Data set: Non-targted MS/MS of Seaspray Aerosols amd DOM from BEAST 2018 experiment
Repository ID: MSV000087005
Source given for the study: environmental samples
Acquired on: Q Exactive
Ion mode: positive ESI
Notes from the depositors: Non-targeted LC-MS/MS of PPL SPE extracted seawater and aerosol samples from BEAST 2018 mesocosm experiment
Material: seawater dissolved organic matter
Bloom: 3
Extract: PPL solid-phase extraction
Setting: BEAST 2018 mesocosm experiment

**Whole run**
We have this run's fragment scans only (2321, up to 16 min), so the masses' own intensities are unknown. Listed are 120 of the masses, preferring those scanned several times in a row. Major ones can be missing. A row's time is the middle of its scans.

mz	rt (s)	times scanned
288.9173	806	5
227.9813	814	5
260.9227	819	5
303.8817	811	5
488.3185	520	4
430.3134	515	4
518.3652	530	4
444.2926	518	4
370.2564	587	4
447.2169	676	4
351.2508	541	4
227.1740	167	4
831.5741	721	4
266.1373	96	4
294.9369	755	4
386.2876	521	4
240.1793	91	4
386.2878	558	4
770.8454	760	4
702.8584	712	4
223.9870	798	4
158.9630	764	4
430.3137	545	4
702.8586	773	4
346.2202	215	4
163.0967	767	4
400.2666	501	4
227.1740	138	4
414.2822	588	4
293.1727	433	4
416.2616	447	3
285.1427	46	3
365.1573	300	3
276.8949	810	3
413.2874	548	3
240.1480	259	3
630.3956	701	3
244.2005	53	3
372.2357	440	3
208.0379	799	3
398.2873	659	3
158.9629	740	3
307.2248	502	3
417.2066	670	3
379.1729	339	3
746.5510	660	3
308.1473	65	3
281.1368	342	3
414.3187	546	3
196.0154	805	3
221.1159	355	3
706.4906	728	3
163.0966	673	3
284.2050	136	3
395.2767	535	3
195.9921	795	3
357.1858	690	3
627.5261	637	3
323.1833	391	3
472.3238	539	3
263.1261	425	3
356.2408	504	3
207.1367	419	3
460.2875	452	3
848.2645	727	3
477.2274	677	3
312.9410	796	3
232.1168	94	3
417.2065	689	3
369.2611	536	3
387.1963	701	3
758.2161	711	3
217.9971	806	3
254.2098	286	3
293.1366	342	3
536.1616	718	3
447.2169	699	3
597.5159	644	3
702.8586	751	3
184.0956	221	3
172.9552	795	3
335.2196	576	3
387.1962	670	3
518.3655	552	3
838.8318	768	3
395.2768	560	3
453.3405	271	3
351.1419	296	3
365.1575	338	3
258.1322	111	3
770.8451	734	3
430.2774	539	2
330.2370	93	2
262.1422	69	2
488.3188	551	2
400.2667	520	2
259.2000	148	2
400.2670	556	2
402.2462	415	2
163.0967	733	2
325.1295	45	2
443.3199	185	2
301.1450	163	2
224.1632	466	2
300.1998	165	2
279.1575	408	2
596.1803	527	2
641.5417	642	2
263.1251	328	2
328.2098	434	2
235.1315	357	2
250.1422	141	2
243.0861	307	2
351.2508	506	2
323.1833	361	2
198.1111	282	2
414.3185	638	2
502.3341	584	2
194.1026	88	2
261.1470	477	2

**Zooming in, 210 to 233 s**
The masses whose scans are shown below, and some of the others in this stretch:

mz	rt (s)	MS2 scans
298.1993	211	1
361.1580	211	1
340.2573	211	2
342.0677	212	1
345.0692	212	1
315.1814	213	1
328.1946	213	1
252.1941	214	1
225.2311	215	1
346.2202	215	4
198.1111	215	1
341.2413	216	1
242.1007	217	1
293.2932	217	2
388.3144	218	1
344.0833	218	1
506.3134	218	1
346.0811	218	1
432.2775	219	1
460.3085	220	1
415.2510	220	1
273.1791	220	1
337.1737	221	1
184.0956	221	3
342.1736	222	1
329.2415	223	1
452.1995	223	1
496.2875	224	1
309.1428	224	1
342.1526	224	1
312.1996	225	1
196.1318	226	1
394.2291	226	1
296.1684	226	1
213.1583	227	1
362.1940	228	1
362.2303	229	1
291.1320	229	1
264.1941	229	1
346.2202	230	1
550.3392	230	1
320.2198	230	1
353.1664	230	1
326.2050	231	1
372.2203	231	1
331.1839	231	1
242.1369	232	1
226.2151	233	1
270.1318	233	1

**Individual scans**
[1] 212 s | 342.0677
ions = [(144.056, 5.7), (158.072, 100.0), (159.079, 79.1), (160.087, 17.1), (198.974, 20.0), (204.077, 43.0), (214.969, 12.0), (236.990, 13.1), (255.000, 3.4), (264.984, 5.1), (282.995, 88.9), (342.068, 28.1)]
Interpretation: Best ion formula, uncertain: C15H21BrNO3+.
Peaks:
- 158.072 = C11H10O+•
- 159.079 = C11H11O+
- 160.087 = C11H12O+•
- 198.974 = C8H8BrO+
- 204.077 = C12H12O3+•
- 214.969 = C8H8BrO2+
- 236.990 = C11H10BrO+
- 264.984 = C12H10BrO2+
- 282.995 = C12H12BrO3+
- 342.068 = C15H21BrNO3+ precursor

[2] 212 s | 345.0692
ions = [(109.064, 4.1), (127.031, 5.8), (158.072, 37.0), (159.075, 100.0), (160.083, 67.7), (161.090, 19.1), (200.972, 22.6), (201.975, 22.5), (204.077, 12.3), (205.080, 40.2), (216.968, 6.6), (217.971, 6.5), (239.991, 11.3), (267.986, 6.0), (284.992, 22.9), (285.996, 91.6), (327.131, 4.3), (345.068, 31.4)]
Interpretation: Neutral losses: C3H9N to 285.996. Low-mass fragments fit 159.075 C6H11N2O3+. No confident formula. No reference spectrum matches.

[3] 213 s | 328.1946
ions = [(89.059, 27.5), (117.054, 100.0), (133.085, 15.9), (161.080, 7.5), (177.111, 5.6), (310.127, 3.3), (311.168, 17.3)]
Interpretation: Tentatively COC(=O)COCCOCCOCCOCCOCCO or a related isomer (C13H26O8, [M+NH4]+).
Structure candidates for C13H26O8 [M+NH4]+, most likely first:
- COC(=O)COCCOCCOCCOCCOCCO 0.24
- other 0.76
Peaks:
- 89.059 = C4H9O2+
- 117.054 = C5H9O3+
- 133.085 = C6H13O3+
- 161.080 = C7H13O4+
- 177.111 = C8H17O4+
- 311.168 = C13H27O8+

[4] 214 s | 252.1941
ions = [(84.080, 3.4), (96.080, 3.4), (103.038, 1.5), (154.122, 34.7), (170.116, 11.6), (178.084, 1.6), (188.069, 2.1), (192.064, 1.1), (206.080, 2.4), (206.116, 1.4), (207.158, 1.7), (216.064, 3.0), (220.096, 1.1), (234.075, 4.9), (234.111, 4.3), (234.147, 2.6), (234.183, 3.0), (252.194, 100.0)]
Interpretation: Best ion formula, uncertain: C15H26NO2+.
Peaks:
- 84.080 = C5H10N+
- 96.080 = C6H10N+
- 154.122 = C9H16NO+
- 170.116 = C9H16NO2+
- 234.183 = C15H24NO+
- 252.194 = C15H26NO2+ precursor

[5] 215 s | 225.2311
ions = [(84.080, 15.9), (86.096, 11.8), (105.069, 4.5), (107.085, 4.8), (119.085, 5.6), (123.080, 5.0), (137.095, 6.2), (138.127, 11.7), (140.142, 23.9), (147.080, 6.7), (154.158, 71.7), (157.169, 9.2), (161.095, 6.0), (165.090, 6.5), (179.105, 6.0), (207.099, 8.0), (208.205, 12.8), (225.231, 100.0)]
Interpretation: Ion C14H29N2+, likely [M+H]+ of C14H28N2; structure open.
Peaks:
- 84.080 = C5H10N+
- 86.096 = C5H12N+
- 105.069 = C8H9+
- 107.085 = C8H11+
- 119.085 = C9H11+
- 138.127 = C9H16N+
- 140.142 = C9H18N+
- 154.158 = C10H20N+
- 157.169 = C9H21N2+
- 208.205 = C14H26N+
- 225.231 = C14H29N2+ precursor

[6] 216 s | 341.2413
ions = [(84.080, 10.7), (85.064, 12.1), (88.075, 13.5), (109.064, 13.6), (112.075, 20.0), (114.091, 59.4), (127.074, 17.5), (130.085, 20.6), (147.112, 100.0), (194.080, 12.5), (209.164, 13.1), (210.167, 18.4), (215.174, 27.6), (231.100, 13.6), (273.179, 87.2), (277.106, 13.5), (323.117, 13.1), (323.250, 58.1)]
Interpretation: Best ion formula, uncertain: C18H33N2O4+.
Peaks:
- 84.080 = C5H10N+
- 85.064 = C5H9O+
- 88.075 = C4H10NO+
- 109.064 = C7H9O+
- 112.075 = C6H10NO+
- 114.091 = C6H12NO+
- 127.074 = C7H11O2+
- 130.085 = C6H12NO2+
- 147.112 = C6H15N2O2+
- 209.164 = C12H21N2O+
- 215.174 = C11H23N2O2+
- 273.179 = C13H25N2O4+

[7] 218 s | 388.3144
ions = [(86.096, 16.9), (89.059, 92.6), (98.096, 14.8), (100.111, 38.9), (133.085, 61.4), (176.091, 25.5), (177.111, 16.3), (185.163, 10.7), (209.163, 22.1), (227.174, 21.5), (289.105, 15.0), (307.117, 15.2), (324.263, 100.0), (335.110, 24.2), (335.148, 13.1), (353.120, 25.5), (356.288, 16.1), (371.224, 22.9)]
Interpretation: Ion C20H42N3O4+, likely [M+H]+ of C20H41N3O4; structure open. A better scan would help confirm this.
Peaks:
- 86.096 = C5H12N+
- 98.096 = C6H12N+
- 100.111 = C6H14N+
- 176.091 = C7H14NO4+
- 185.163 = C10H21N2O+
- 209.163 = C12H21N2O+
- 227.174 = C12H23N2O2+
- 324.263 = C18H34N3O2+
- 356.288 = C19H38N3O3+

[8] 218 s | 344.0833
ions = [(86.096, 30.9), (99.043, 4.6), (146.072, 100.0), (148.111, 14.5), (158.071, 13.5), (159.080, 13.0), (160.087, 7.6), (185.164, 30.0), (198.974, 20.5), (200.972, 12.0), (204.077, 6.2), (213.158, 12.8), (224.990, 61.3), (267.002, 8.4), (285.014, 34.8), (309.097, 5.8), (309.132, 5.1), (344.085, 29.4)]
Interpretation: Low-mass fragments fit 86.096 C5H12N+. No confident formula. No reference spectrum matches.

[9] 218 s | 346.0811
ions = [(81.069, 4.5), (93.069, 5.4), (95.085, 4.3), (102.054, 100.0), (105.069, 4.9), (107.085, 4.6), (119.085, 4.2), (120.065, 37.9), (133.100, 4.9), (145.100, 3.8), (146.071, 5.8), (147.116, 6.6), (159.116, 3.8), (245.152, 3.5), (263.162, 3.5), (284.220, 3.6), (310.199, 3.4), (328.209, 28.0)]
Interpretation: Low-mass fragments fit 120.065 C4H10NO3+, 102.054 C4H8NO2+, 93.069 C7H9+. No confident formula. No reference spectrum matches.

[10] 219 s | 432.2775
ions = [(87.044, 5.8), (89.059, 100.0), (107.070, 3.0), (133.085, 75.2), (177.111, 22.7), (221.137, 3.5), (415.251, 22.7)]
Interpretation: Appears at about the same time as scan 7, and together they fit one molecule, C20H41N3O4, as [M+H]+ there and [M+2Na-H]+ here. Without that clue: [M+NH4]+ of C18H38O10, probably Nonaethylene glycol, OCCOCCOCCOCCOCCOCCOCCOCCOCCO.
Structure candidates for C18H38O10 [M+NH4]+, most likely first:
- Nonaethylene glycol, OCCOCCOCCOCCOCCOCCOCCOCCOCCO 0.88
- other 0.12
Peaks:
- 87.044 = C4H7O2+
- 89.059 = C4H9O2+
- 133.085 = C6H13O3+
- 177.111 = C8H17O4+
- 415.251 = C18H39O10+

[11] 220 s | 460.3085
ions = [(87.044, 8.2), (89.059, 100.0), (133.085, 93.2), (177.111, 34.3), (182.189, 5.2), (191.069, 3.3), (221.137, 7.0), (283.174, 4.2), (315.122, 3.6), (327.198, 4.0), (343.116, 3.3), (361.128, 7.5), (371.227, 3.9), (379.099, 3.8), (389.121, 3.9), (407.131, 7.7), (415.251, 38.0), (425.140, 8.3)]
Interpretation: Tentatively PEG-10EO, CCOCCOCCOCCOCCOCCOCCOCCOCCOCCO (C20H42O10, [M+NH4]+). Class: Organooxygen compounds.
Structure candidates for C20H42O10 [M+NH4]+, most likely first:
- PEG-10EO, CCOCCOCCOCCOCCOCCOCCOCCOCCOCCO 0.52
- other 0.48
Peaks:
- 87.044 = C4H7O2+
- 89.059 = C4H9O2+
- 133.085 = C6H13O3+
- 177.111 = C8H17O4+
- 182.189 = C12H24N+
- 221.137 = C10H21O5+
- 283.174 = C12H27O7+
- 327.198 = C14H31O8+
- 415.251 = C18H39O10+

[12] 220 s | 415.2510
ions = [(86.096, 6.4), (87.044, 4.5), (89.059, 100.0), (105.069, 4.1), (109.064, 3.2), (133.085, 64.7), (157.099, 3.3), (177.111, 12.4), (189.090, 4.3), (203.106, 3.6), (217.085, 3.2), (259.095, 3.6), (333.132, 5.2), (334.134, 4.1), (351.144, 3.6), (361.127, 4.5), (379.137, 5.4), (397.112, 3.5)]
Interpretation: Appears at about the same time as scan 10, and the two masses fit one molecule, C18H38O10, as [M+NH4]+ there and [M+H]+ here. [M+H]+ of C18H38O10, probably Nonaethylene glycol, OCCOCCOCCOCCOCCOCCOCCOCCOCCO. Class: Organooxygen compounds.
Structure candidates for C18H38O10 [M+H]+, most likely first:
- Nonaethylene glycol, OCCOCCOCCOCCOCCOCCOCCOCCOCCO 0.86
- other 0.14
Peaks:
- 87.044 = C4H7O2+
- 89.059 = C4H9O2+
- 105.069 = C8H9+
- 133.085 = C6H13O3+
- 177.111 = C8H17O4+
- 189.090 = C12H13O2+

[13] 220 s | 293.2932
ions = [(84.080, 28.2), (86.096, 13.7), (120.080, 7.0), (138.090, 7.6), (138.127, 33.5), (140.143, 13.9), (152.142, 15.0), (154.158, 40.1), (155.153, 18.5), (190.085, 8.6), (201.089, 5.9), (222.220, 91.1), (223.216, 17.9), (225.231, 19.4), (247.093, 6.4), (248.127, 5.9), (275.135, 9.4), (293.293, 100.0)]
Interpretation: Best ion formula, uncertain: C19H37N2+.
Peaks:
- 84.080 = C5H10N+
- 86.096 = C5H12N+
- 120.080 = C8H10N+
- 138.127 = C9H16N+
- 140.143 = C9H18N+
- 152.142 = C10H18N+
- 154.158 = C10H20N+
- 155.153 = C9H19N2+
- 222.220 = C15H28N+
- 223.216 = C14H27N2+
- 225.231 = C14H29N2+
- 293.293 = C19H37N2+ precursor

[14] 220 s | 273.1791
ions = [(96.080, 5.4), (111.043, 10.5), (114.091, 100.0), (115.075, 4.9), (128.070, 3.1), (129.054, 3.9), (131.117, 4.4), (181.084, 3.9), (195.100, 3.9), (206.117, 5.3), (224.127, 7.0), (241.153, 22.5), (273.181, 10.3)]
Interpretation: Ion C13H25N2O4+, likely [M+H]+ of C13H24N2O4; structure open. Class: Fatty Acyls.
Structure candidates for C13H24N2O4 [M+H]+, most likely first:
- NC(=O)CCCCCNC(=O)CCCCCC(=O)O (in silico) 0.07
- COC(=O)CCCCC(=O)NCCCCCC(N)=O (in silico) 0.05
- other 0.88
Peaks:
- 96.080 = C6H10N+
- 111.043 = C6H7O2+
- 114.091 = C6H12NO+
- 115.075 = C6H11O2+
- 131.117 = C6H15N2O+
- 206.117 = C12H16NO2+
- 224.127 = C12H18NO3+
- 241.153 = C12H21N2O3+
- 273.181 = C13H25N2O4+ precursor

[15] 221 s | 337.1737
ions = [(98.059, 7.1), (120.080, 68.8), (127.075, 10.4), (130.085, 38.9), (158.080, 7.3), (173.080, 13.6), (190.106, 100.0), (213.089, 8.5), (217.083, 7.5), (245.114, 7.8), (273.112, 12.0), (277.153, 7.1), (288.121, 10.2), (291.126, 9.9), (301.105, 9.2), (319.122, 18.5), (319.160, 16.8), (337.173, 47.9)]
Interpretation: Tentatively COC(=O)CCCC(NC(=O)C(N)Cc1ccccc1)C(=O)OC or a related isomer (C17H24N2O5, [M+H]+).
Structure candidates for C17H24N2O5 [M+H]+, most likely first:
- COC(=O)CCCC(NC(=O)C(N)Cc1ccccc1)C(=O)OC 0.10
- other 0.90
Peaks:
- 98.059 = C5H8NO+
- 120.080 = C8H10N+
- 127.075 = C7H11O2+
- 130.085 = C6H12NO2+
- 158.080 = C7H12NO3+
- 173.080 = C8H13O4+
- 190.106 = C8H16NO4+
- 213.089 = C14H13O2+
- 277.153 = C15H21N2O3+
- 288.121 = C16H18NO4+
- 337.173 = C17H25N2O5+ precursor

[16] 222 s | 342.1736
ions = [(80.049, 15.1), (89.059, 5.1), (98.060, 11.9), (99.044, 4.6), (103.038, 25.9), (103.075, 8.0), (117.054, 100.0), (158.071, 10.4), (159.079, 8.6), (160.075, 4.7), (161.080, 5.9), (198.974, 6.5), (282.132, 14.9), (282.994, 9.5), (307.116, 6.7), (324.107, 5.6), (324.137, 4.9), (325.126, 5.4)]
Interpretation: Best ion formula, uncertain: C13H28NO9+.
Structure candidates for C13H24O9 [M+NH4]+, most likely first:
- COC(=O)COCCOCCOCCOCCOCC(=O)O 0.27
- other 0.73
Peaks:
- 89.059 = C4H9O2+
- 99.044 = C5H7O2+
- 103.038 = C4H7O3+
- 103.075 = C5H11O2+
- 117.054 = C5H9O3+
- 158.071 = C11H10O+•
- 159.079 = C11H11O+
- 160.075 = C10H10NO+
- 161.080 = C7H13O4+

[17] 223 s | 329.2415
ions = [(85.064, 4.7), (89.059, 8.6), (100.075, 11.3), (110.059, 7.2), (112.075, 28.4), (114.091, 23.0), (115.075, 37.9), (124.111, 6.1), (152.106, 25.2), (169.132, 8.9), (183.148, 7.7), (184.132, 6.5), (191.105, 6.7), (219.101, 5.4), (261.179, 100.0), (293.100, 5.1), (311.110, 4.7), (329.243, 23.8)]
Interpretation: Best ion formula, uncertain: C17H33N2O4+.
Peaks:
- 85.064 = C5H9O+
- 100.075 = C5H10NO+
- 110.059 = C6H8NO+
- 112.075 = C6H10NO+
- 114.091 = C6H12NO+
- 115.075 = C6H11O2+
- 124.111 = C8H14N+
- 152.106 = C9H14NO+
- 169.132 = C9H17N2O+
- 183.148 = C10H19N2O+
- 184.132 = C10H18NO2+
- 261.179 = C12H25N2O4+
- 329.243 = C17H33N2O4+ precursor

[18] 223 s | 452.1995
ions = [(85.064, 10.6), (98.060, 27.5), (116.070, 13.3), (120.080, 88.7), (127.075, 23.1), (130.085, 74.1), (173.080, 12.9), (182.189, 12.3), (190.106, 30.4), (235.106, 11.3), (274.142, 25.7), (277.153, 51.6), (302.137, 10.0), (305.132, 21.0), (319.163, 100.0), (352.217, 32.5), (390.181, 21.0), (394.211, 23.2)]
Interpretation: Tentative formulas, best first: C21H30N3O8+, score 0.66. The first would be C21H29N3O8 as [M+H]+. If C21H30N3O8+: assigned ions: 319.163 C17H23N2O4+, 305.132 C12H21N2O7+, 302.137 C17H20NO4+, 277.153 C15H21N2O3+, 274.142 C16H20NO3+, 235.106 C12H15N2O3+, 190.106 C8H16NO4+, 182.189 C12H24N+, 173.080 C8H13O4+, 130.085 C6H12NO2+, 127.075 C7H11O2+, 120.080 C8H10N+, 116.070 C5H10NO2+, 98.060 C5H8NO+, 85.064 C5H9O+. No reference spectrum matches.

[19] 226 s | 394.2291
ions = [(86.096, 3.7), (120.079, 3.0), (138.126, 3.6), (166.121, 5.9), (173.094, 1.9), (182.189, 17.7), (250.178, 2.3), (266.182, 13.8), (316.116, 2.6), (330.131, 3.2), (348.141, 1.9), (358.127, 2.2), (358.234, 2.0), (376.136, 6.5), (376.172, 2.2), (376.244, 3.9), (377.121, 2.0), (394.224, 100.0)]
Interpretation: Low-mass fragments fit 166.121 C10H16NO+, 86.096 C5H12N+. No confident formula. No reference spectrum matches.

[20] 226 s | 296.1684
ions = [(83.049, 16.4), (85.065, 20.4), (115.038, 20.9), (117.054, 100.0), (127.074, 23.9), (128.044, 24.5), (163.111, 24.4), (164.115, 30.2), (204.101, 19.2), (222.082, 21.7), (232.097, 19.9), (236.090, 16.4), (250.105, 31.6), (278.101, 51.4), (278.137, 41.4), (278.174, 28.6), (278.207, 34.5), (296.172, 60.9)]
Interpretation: Low-mass fragments fit 163.111 C11H15O+, 127.074 C7H11O2+, 117.054 C5H9O3+, 85.065 C5H9O+, 83.049 C5H7O+. No confident formula. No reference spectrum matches.

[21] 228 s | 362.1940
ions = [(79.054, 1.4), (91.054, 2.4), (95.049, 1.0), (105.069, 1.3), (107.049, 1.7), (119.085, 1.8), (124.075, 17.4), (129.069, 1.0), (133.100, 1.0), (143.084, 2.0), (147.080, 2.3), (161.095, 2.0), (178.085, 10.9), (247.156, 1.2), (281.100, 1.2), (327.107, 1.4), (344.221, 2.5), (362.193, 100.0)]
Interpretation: Best ion formula, uncertain: C20H28NO5+.
Peaks:
- 79.054 = C6H7+
- 91.054 = C7H7+
- 95.049 = C6H7O+
- 105.069 = C8H9+
- 107.049 = C7H7O+
- 119.085 = C9H11+
- 124.075 = C7H10NO+
- 129.069 = C10H9+
- 133.100 = C10H13+
- 143.084 = C11H11+
- 147.080 = C10H11O+
- 161.095 = C11H13O+
- 178.085 = C10H12NO2+
- 362.193 = C20H28NO5+ precursor

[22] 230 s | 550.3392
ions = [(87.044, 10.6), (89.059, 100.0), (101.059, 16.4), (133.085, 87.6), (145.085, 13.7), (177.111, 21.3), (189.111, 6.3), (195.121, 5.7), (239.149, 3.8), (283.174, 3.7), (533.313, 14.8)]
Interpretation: Tentatively OCCOCCOCCOCC(COCCOCCO)(COCCOCCO)COCCOCCO or a related isomer (C23H48O13, [M+NH4]+).
Peaks:
- 87.044 = C4H7O2+
- 89.059 = C4H9O2+
- 101.059 = C5H9O2+
- 133.085 = C6H13O3+
- 145.085 = C7H13O3+
- 177.111 = C8H17O4+
- 189.111 = C9H17O4+
- 195.121 = C8H19O5+
- 533.313 = C23H49O13+

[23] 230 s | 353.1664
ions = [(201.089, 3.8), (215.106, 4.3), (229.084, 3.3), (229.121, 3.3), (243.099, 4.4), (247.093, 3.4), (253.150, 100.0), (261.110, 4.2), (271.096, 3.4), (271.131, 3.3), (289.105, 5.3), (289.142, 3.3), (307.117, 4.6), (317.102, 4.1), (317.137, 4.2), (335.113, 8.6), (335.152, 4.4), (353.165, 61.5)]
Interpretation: Best ion formula, uncertain: C15H26N2NaO6+.
Peaks:
- 215.106 = C14H15O2+
- 253.150 = C11H22N2NaO3+
- 261.110 = C15H17O4+
- 353.165 = C15H26N2NaO6+ precursor

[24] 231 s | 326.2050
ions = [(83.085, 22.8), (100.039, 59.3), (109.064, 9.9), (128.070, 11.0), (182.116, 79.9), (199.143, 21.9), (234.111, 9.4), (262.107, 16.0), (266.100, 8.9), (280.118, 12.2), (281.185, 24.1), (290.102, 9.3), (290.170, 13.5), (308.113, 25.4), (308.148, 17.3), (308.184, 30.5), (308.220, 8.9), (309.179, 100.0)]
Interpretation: Neutral losses: NH3 to 309.179, CH3NO to 281.185. Tentative formulas, best first: C16H28N3O4+, score 0.94. The first would be C16H27N3O4 as [M+H]+. If C16H28N3O4+: fragments: 309.179 C16H25N2O4+, 281.185 C15H25N2O3+, 234.111 C13H16NO3+, 199.143 C10H19N2O2+, 182.116 C10H16NO2+, 128.070 C6H10NO2+, 109.064 C7H9O+, 100.039 C4H6NO2+, 83.085 C6H11+. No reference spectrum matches.

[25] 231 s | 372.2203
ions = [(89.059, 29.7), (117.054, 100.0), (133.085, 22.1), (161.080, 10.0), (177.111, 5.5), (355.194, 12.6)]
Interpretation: [M+NH4]+ of C15H30O9, probably COC(=O)COCCOCCOCCOCCOCCOCCO. Class: Carboxylic acids and derivatives.
Structure candidates for C15H30O9 [M+NH4]+, most likely first:
- COC(=O)COCCOCCOCCOCCOCCOCCO 0.73
- O=C(O)CCOCCOCCOCCOCCOCCOCCO 0.05
- other 0.22
Peaks:
- 89.059 = C4H9O2+
- 117.054 = C5H9O3+
- 133.085 = C6H13O3+
- 161.080 = C7H13O4+
- 177.111 = C8H17O4+
- 355.194 = C15H31O9+

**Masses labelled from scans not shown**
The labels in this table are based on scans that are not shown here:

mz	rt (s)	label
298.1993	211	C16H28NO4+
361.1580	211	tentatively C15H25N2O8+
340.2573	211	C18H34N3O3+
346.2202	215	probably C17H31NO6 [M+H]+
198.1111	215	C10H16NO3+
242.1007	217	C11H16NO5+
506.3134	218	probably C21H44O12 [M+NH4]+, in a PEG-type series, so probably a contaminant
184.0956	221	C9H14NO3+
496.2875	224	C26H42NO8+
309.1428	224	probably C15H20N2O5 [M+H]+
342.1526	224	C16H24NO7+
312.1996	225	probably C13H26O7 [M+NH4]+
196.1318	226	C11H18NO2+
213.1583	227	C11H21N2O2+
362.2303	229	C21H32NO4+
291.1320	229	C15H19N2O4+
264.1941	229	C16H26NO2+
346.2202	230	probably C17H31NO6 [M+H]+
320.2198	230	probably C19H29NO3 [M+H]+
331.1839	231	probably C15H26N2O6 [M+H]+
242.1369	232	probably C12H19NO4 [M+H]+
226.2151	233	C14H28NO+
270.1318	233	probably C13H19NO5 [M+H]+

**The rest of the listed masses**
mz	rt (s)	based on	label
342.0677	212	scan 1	tentatively C15H21BrNO3+
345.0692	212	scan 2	no label
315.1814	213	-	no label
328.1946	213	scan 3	tentatively COC(=O)COCCOCCOCCOCCOCCO or an isomer, C13H26O8 [M+NH4]+, usually a lab contaminant
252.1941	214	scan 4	tentatively C15H26NO2+
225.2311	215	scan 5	probably C14H28N2 [M+H]+
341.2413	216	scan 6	tentatively C18H33N2O4+
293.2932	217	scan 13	tentatively C19H37N2+
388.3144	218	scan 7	probably C20H41N3O4 [M+H]+
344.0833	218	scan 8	no label
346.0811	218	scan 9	no label
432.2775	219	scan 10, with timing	probably [M+NH4]+ of the molecule that gives 415.2510 (likely Nonaethylene glycol), usually a lab contaminant
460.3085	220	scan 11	tentatively PEG-10EO, C20H42O10 [M+NH4]+, usually a lab contaminant
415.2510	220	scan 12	likely Nonaethylene glycol, C18H38O10 [M+H]+, usually a lab contaminant
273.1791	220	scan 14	probably C13H24N2O4 [M+H]+
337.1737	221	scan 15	tentatively COC(=O)CCCC(NC(=O)C(N)Cc1ccccc1)C(=O)OC or an isomer, C17H24N2O5 [M+H]+
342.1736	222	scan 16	tentatively C13H28NO9+
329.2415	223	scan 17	tentatively C17H33N2O4+
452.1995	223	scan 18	no label
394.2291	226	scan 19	no label
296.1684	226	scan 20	no label
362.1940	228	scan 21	tentatively C20H28NO5+
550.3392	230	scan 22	tentatively OCCOCCOCCOCC(COCCOCCO)(COCCOCCO)COCCOCCO or an isomer, C23H48O13 [M+NH4]+, usually a lab contaminant
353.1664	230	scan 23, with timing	probably [M+Na]+ of the molecule that gives 331.1839 (C15H26N2O6)
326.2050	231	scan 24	no label
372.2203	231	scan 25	likely COC(=O)COCCOCCOCCOCCOCCOCCO, C15H30O9 [M+NH4]+, usually a lab contaminant

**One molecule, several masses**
- At 220 s, 2 masses probably come from one molecule, likely Nonaethylene glycol (C18H38O10), usually a lab contaminant: 415.2510 [M+H]+ and 432.2775 [M+NH4]+.
- At 231 s, 2 masses probably come from one molecule, C15H26N2O6: 331.1839 [M+H]+ and 353.1664 [M+Na]+.